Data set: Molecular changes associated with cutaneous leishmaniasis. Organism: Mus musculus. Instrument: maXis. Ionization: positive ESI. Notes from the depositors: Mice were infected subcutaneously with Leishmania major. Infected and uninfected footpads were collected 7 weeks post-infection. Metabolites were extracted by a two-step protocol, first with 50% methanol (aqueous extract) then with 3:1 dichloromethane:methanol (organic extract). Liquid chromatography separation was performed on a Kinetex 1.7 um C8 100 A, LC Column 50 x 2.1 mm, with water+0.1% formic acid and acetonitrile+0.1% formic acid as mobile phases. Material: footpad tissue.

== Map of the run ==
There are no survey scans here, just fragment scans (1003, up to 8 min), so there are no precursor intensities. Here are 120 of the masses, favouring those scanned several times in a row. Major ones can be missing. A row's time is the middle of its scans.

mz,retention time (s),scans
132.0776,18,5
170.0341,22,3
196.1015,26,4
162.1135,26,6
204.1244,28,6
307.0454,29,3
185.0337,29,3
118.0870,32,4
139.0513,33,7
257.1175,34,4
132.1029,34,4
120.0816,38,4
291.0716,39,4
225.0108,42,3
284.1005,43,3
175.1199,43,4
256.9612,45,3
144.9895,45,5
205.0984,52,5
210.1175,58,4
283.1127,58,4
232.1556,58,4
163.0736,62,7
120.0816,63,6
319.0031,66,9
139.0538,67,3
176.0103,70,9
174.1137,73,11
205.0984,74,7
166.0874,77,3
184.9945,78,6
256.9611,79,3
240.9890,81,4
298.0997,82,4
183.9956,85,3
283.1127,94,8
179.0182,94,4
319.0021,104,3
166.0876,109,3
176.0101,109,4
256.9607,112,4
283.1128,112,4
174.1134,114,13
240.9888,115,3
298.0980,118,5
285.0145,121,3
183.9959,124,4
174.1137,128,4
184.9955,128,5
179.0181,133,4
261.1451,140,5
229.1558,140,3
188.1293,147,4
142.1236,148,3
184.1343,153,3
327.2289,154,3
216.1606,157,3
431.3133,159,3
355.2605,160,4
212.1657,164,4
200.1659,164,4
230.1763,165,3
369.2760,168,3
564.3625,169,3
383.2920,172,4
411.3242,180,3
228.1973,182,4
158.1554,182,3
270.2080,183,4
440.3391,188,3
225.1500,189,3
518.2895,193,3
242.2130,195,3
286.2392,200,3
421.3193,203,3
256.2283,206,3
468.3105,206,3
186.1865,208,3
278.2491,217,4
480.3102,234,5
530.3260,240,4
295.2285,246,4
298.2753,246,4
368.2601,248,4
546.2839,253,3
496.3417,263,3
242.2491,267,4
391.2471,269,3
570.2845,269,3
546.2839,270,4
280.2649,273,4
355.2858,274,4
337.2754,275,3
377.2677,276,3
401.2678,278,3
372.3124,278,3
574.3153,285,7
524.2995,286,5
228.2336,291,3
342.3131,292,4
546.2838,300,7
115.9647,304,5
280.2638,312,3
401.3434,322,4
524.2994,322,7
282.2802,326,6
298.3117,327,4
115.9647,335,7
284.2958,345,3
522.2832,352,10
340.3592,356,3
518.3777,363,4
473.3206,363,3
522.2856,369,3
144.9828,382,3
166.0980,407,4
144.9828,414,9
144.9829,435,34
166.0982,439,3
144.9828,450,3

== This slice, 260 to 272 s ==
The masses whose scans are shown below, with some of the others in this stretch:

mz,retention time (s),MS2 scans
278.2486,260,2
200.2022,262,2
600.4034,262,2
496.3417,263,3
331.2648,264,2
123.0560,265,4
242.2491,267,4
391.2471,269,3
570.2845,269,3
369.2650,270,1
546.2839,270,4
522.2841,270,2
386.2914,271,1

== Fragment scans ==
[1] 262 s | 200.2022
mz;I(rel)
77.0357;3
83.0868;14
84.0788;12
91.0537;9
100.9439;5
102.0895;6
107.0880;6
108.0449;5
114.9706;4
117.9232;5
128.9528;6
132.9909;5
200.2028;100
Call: Ion formula probably C12H26NO+. This scan alone may not settle the call.

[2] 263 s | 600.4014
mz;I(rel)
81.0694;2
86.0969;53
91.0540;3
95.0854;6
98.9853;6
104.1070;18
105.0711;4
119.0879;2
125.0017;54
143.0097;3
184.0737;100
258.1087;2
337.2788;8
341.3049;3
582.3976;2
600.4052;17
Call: Fragments are those of a lysophosphatidylcholine. Mass fits LPC 24:4, C32H58NO7P, as [M+H]+.
Peaks: 600.4052 = C32H59NO7P+ precursor; 184.0737 = C5H15NO4P+; 125.0017 = C2H6O4P+; 105.0711 = C8H9+; 104.1070 = C5H14NO+; 98.9853 = H4O4P+; 95.0854 = C7H11+; 86.0969 = C5H12N+

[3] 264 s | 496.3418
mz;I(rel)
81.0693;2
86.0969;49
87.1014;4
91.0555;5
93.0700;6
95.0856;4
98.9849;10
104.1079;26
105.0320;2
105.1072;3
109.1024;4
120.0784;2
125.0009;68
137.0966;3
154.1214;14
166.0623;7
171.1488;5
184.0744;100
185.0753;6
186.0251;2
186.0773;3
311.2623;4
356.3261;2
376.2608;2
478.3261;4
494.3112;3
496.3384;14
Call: Fragments are those of a lysophosphatidylcholine. Mass fits LPC 16:0, C24H50NO7P, as [M+H]+.
Peaks: 496.3384 = C24H51NO7P+ precursor; 166.0623 = C5H13NO3P+; 154.1214 = C9H16NO+; 125.0009 = C2H6O4P+; 109.1024 = C8H13+; 104.1079 = C5H14NO+; 98.9849 = H4O4P+; 93.0700 = C7H9+; 91.0555 = C7H7+; 86.0969 = C5H12N+

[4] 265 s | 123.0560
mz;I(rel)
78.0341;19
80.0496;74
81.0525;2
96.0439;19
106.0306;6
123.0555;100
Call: The ion is C6H7N2O+.
Peaks: 123.0555 = C6H7N2O+ precursor; 106.0306 = C6H4NO+ loss of NH3; 96.0439 = C5H6NO+ loss of HCN; 80.0496 = C5H6N+ loss of HNCO; 78.0341 = C5H4N+ loss of CH3NO

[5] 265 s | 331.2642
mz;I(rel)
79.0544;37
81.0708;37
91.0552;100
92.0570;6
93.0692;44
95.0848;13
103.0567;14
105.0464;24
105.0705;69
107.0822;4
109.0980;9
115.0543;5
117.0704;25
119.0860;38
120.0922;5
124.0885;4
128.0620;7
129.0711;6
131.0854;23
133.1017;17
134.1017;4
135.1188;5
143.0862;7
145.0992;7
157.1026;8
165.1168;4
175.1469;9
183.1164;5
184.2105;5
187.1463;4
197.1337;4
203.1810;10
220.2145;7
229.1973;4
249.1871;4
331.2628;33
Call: The ion is C22H35O2+.
Peaks: 331.2628 = C22H35O2+ precursor; 203.1810 = C15H23+; 187.1463 = C14H19+; 175.1469 = C13H19+; 157.1026 = C12H13+; 143.0862 = C11H11+; 135.1188 = C10H15+; 133.1017 = C10H13+; 131.0854 = C10H11+; 129.0711 = C10H9+; 119.0860 = C9H11+; 117.0704 = C9H9+; 115.0543 = C9H7+; 105.0705 = C8H9+; 95.0848 = C7H11+; 93.0692 = C7H9+; 91.0552 = C7H7+; 81.0708 = C6H9+; 79.0544 = C6H7+

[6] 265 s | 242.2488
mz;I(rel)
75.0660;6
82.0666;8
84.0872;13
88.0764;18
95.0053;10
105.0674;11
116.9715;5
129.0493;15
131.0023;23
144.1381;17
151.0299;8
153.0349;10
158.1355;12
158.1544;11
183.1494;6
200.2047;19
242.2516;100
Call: Small ions: 88.0764 C4H10NO+.

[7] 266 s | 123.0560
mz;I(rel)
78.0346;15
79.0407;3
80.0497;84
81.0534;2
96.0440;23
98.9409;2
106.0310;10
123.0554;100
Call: [M+H]+ of C6H6N2O, probably Nicotinamide, NC(=O)c1cccnc1. Class: Pyridines and derivatives.
Peaks: 123.0554 = C6H7N2O+ precursor; 96.0440 = C5H6NO+ loss of HCN; 80.0497 = C5H6N+ loss of HNCO; 78.0346 = C5H4N+ loss of CH3NO
Possible structures for C6H6N2O [M+H]+ (probability): Nicotinamide, NC(=O)c1cccnc1, p=0.90; none of these, p=0.10

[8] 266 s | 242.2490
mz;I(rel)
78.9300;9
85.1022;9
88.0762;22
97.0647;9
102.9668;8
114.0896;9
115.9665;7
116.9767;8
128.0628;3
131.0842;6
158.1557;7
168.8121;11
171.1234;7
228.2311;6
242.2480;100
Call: Ion formula probably C15H32NO+. This scan alone may not settle the call.

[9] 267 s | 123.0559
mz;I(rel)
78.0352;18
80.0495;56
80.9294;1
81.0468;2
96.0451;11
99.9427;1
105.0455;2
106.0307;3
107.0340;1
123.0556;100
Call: [M+H]+ of C6H6N2O, probably Nicotinamide, NC(=O)c1cccnc1. Class: Pyridines and derivatives.
Peaks: 123.0556 = C6H7N2O+ precursor; 106.0307 = C6H4NO+ loss of NH3; 96.0451 = C5H6NO+ loss of HCN; 80.0495 = C5H6N+ loss of HNCO; 78.0352 = C5H4N+ loss of CH3NO
Possible structures for C6H6N2O [M+H]+ (probability): Nicotinamide, NC(=O)c1cccnc1, p=0.90; none of these, p=0.10

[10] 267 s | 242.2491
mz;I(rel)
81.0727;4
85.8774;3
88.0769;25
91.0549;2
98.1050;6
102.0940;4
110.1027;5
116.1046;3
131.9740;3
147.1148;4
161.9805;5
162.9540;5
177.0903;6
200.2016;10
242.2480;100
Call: Ion C15H32NO+, likely [M+H]+ of C15H31NO; structure open.

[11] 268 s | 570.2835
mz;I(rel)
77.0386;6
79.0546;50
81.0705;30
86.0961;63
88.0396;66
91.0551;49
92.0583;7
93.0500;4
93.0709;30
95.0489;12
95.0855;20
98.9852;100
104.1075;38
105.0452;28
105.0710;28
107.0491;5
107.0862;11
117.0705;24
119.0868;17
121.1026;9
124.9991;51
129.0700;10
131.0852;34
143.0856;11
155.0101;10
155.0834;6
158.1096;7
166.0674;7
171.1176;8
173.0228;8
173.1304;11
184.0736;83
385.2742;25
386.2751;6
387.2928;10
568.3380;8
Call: A weak lead: LPS 22:6, C28H44NO9P, [M+H]+.
Peaks: 387.2928 = C25H39O3+; 184.0736 = C5H15NO4P+; 171.1176 = C13H15+; 155.0834 = C5H16O3P+; 155.0101 = C3H8O5P+; 143.0856 = C11H11+; 131.0852 = C10H11+; 129.0700 = C10H9+; 124.9991 = C2H6O4P+; 121.1026 = C9H13+; 119.0868 = C9H11+; 117.0705 = C9H9+; 107.0862 = C8H11+; 105.0710 = C8H9+; 104.1075 = C5H14NO+; 98.9852 = H4O4P+; 95.0855 = C7H11+; 95.0489 = C6H7O+; 93.0709 = C7H9+; 91.0551 = C7H7+; 88.0396 = C3H6NO2+; 86.0961 = C5H12N+; 81.0705 = C6H9+; 79.0546 = C6H7+; 77.0386 = C6H5+

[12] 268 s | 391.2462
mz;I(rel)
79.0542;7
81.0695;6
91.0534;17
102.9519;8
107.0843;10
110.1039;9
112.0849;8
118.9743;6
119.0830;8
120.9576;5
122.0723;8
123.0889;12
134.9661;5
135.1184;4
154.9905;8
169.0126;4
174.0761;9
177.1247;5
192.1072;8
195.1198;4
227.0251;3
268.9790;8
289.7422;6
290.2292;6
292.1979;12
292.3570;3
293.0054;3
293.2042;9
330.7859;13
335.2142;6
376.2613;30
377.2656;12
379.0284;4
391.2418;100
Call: Ion formula probably C21H36NaO5+. This ion alone may not settle the call.

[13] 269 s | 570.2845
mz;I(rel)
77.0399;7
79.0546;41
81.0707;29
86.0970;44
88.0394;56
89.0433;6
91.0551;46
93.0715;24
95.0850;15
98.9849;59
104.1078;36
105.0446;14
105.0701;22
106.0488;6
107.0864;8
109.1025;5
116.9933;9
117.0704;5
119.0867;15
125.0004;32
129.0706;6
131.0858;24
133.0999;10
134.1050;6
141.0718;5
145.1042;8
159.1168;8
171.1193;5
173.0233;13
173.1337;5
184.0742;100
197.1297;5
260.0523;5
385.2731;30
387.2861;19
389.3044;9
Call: A weak lead: LPS 22:6, C28H44NO9P, [M+H]+.
Peaks: 389.3044 = C25H41O3+; 197.1297 = C8H22O3P+; 173.1337 = C13H17+; 159.1168 = C12H15+; 141.0718 = C11H9+; 133.0999 = C10H13+; 131.0858 = C10H11+; 129.0706 = C10H9+; 125.0004 = C2H6O4P+; 119.0867 = C9H11+; 117.0704 = C9H9+; 109.1025 = C8H13+; 107.0864 = C8H11+; 105.0701 = C8H9+; 104.1078 = C5H14NO+; 98.9849 = H4O4P+; 95.0850 = C7H11+; 93.0715 = C7H9+; 91.0551 = C7H7+; 88.0394 = C3H6NO2+; 86.0970 = C5H12N+; 81.0707 = C6H9+; 79.0546 = C6H7+; 77.0399 = C6H5+

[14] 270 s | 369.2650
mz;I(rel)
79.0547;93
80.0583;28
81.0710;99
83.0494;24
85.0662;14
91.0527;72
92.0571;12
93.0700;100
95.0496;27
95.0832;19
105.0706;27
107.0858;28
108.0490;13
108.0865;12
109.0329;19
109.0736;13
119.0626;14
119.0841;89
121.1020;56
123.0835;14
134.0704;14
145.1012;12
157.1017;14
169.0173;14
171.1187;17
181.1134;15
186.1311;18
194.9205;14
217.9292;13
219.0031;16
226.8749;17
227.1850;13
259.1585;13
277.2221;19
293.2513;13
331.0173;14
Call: Ion formula probably C21H37O5+.
Peaks: 293.2513 = C19H33O2+ loss of C2H4O3; 171.1187 = C13H15+; 157.1017 = C12H13+; 145.1012 = C11H13+; 121.1020 = C9H13+; 119.0841 = C9H11+; 107.0858 = C8H11+; 105.0706 = C8H9+; 95.0496 = C6H7O+; 93.0700 = C7H9+; 91.0527 = C7H7+; 85.0662 = C5H9O+; 83.0494 = C5H7O+; 81.0710 = C6H9+; 79.0547 = C6H7+

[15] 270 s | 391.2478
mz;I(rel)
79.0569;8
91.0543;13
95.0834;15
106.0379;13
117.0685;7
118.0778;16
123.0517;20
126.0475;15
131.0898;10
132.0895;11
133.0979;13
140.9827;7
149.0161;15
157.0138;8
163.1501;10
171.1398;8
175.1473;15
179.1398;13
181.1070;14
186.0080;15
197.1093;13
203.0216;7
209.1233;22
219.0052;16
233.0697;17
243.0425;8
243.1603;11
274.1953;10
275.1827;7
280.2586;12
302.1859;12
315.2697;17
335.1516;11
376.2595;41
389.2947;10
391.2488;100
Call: Ion formula probably C21H36NaO5+. This ion alone may not settle the call.

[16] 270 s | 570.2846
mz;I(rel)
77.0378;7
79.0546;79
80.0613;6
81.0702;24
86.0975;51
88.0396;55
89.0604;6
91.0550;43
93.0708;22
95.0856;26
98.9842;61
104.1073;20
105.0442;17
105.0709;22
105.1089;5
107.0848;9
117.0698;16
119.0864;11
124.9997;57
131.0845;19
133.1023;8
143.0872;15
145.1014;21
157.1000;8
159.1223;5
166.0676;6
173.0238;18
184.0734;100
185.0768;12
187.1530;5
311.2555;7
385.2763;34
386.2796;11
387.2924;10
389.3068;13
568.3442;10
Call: A weak lead: LPS 22:6, C28H44NO9P, [M+H]+. This scan alone may not settle the call.
Peaks: 389.3068 = C25H41O3+; 387.2924 = C25H39O3+; 311.2555 = C19H35O3+; 184.0734 = C5H15NO4P+; 157.1000 = C12H13+; 145.1014 = C11H13+; 143.0872 = C11H11+; 133.1023 = C10H13+; 131.0845 = C10H11+; 124.9997 = C2H6O4P+; 119.0864 = C9H11+; 117.0698 = C9H9+; 107.0848 = C8H11+; 105.0709 = C8H9+; 104.1073 = C5H14NO+; 98.9842 = H4O4P+; 95.0856 = C7H11+; 93.0708 = C7H9+; 91.0550 = C7H7+; 89.0604 = C4H9O2+; 88.0396 = C3H6NO2+; 86.0975 = C5H12N+; 81.0702 = C6H9+; 79.0546 = C6H7+; 77.0378 = C6H5+

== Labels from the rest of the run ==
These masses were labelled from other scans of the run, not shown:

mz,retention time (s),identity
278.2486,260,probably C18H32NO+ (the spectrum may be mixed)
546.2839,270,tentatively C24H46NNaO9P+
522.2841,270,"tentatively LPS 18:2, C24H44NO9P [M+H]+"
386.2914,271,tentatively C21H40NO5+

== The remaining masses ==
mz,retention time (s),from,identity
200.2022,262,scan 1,tentatively C12H26NO+
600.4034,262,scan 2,"LPC 24:4, C32H58NO7P [M+H]+"
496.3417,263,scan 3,"LPC 16:0, C24H50NO7P [M+H]+"
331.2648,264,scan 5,C22H35O2+
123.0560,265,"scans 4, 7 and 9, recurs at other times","likely Nicotinamide, C6H6N2O [M+H]+ (perhaps background, or a peak's tail)"
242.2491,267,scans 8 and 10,probably C15H31NO [M+H]+
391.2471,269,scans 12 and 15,tentatively C21H36NaO5+
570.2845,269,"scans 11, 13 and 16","tentatively LPS 22:6, C28H44NO9P [M+H]+"
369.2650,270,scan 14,tentatively C21H37O5+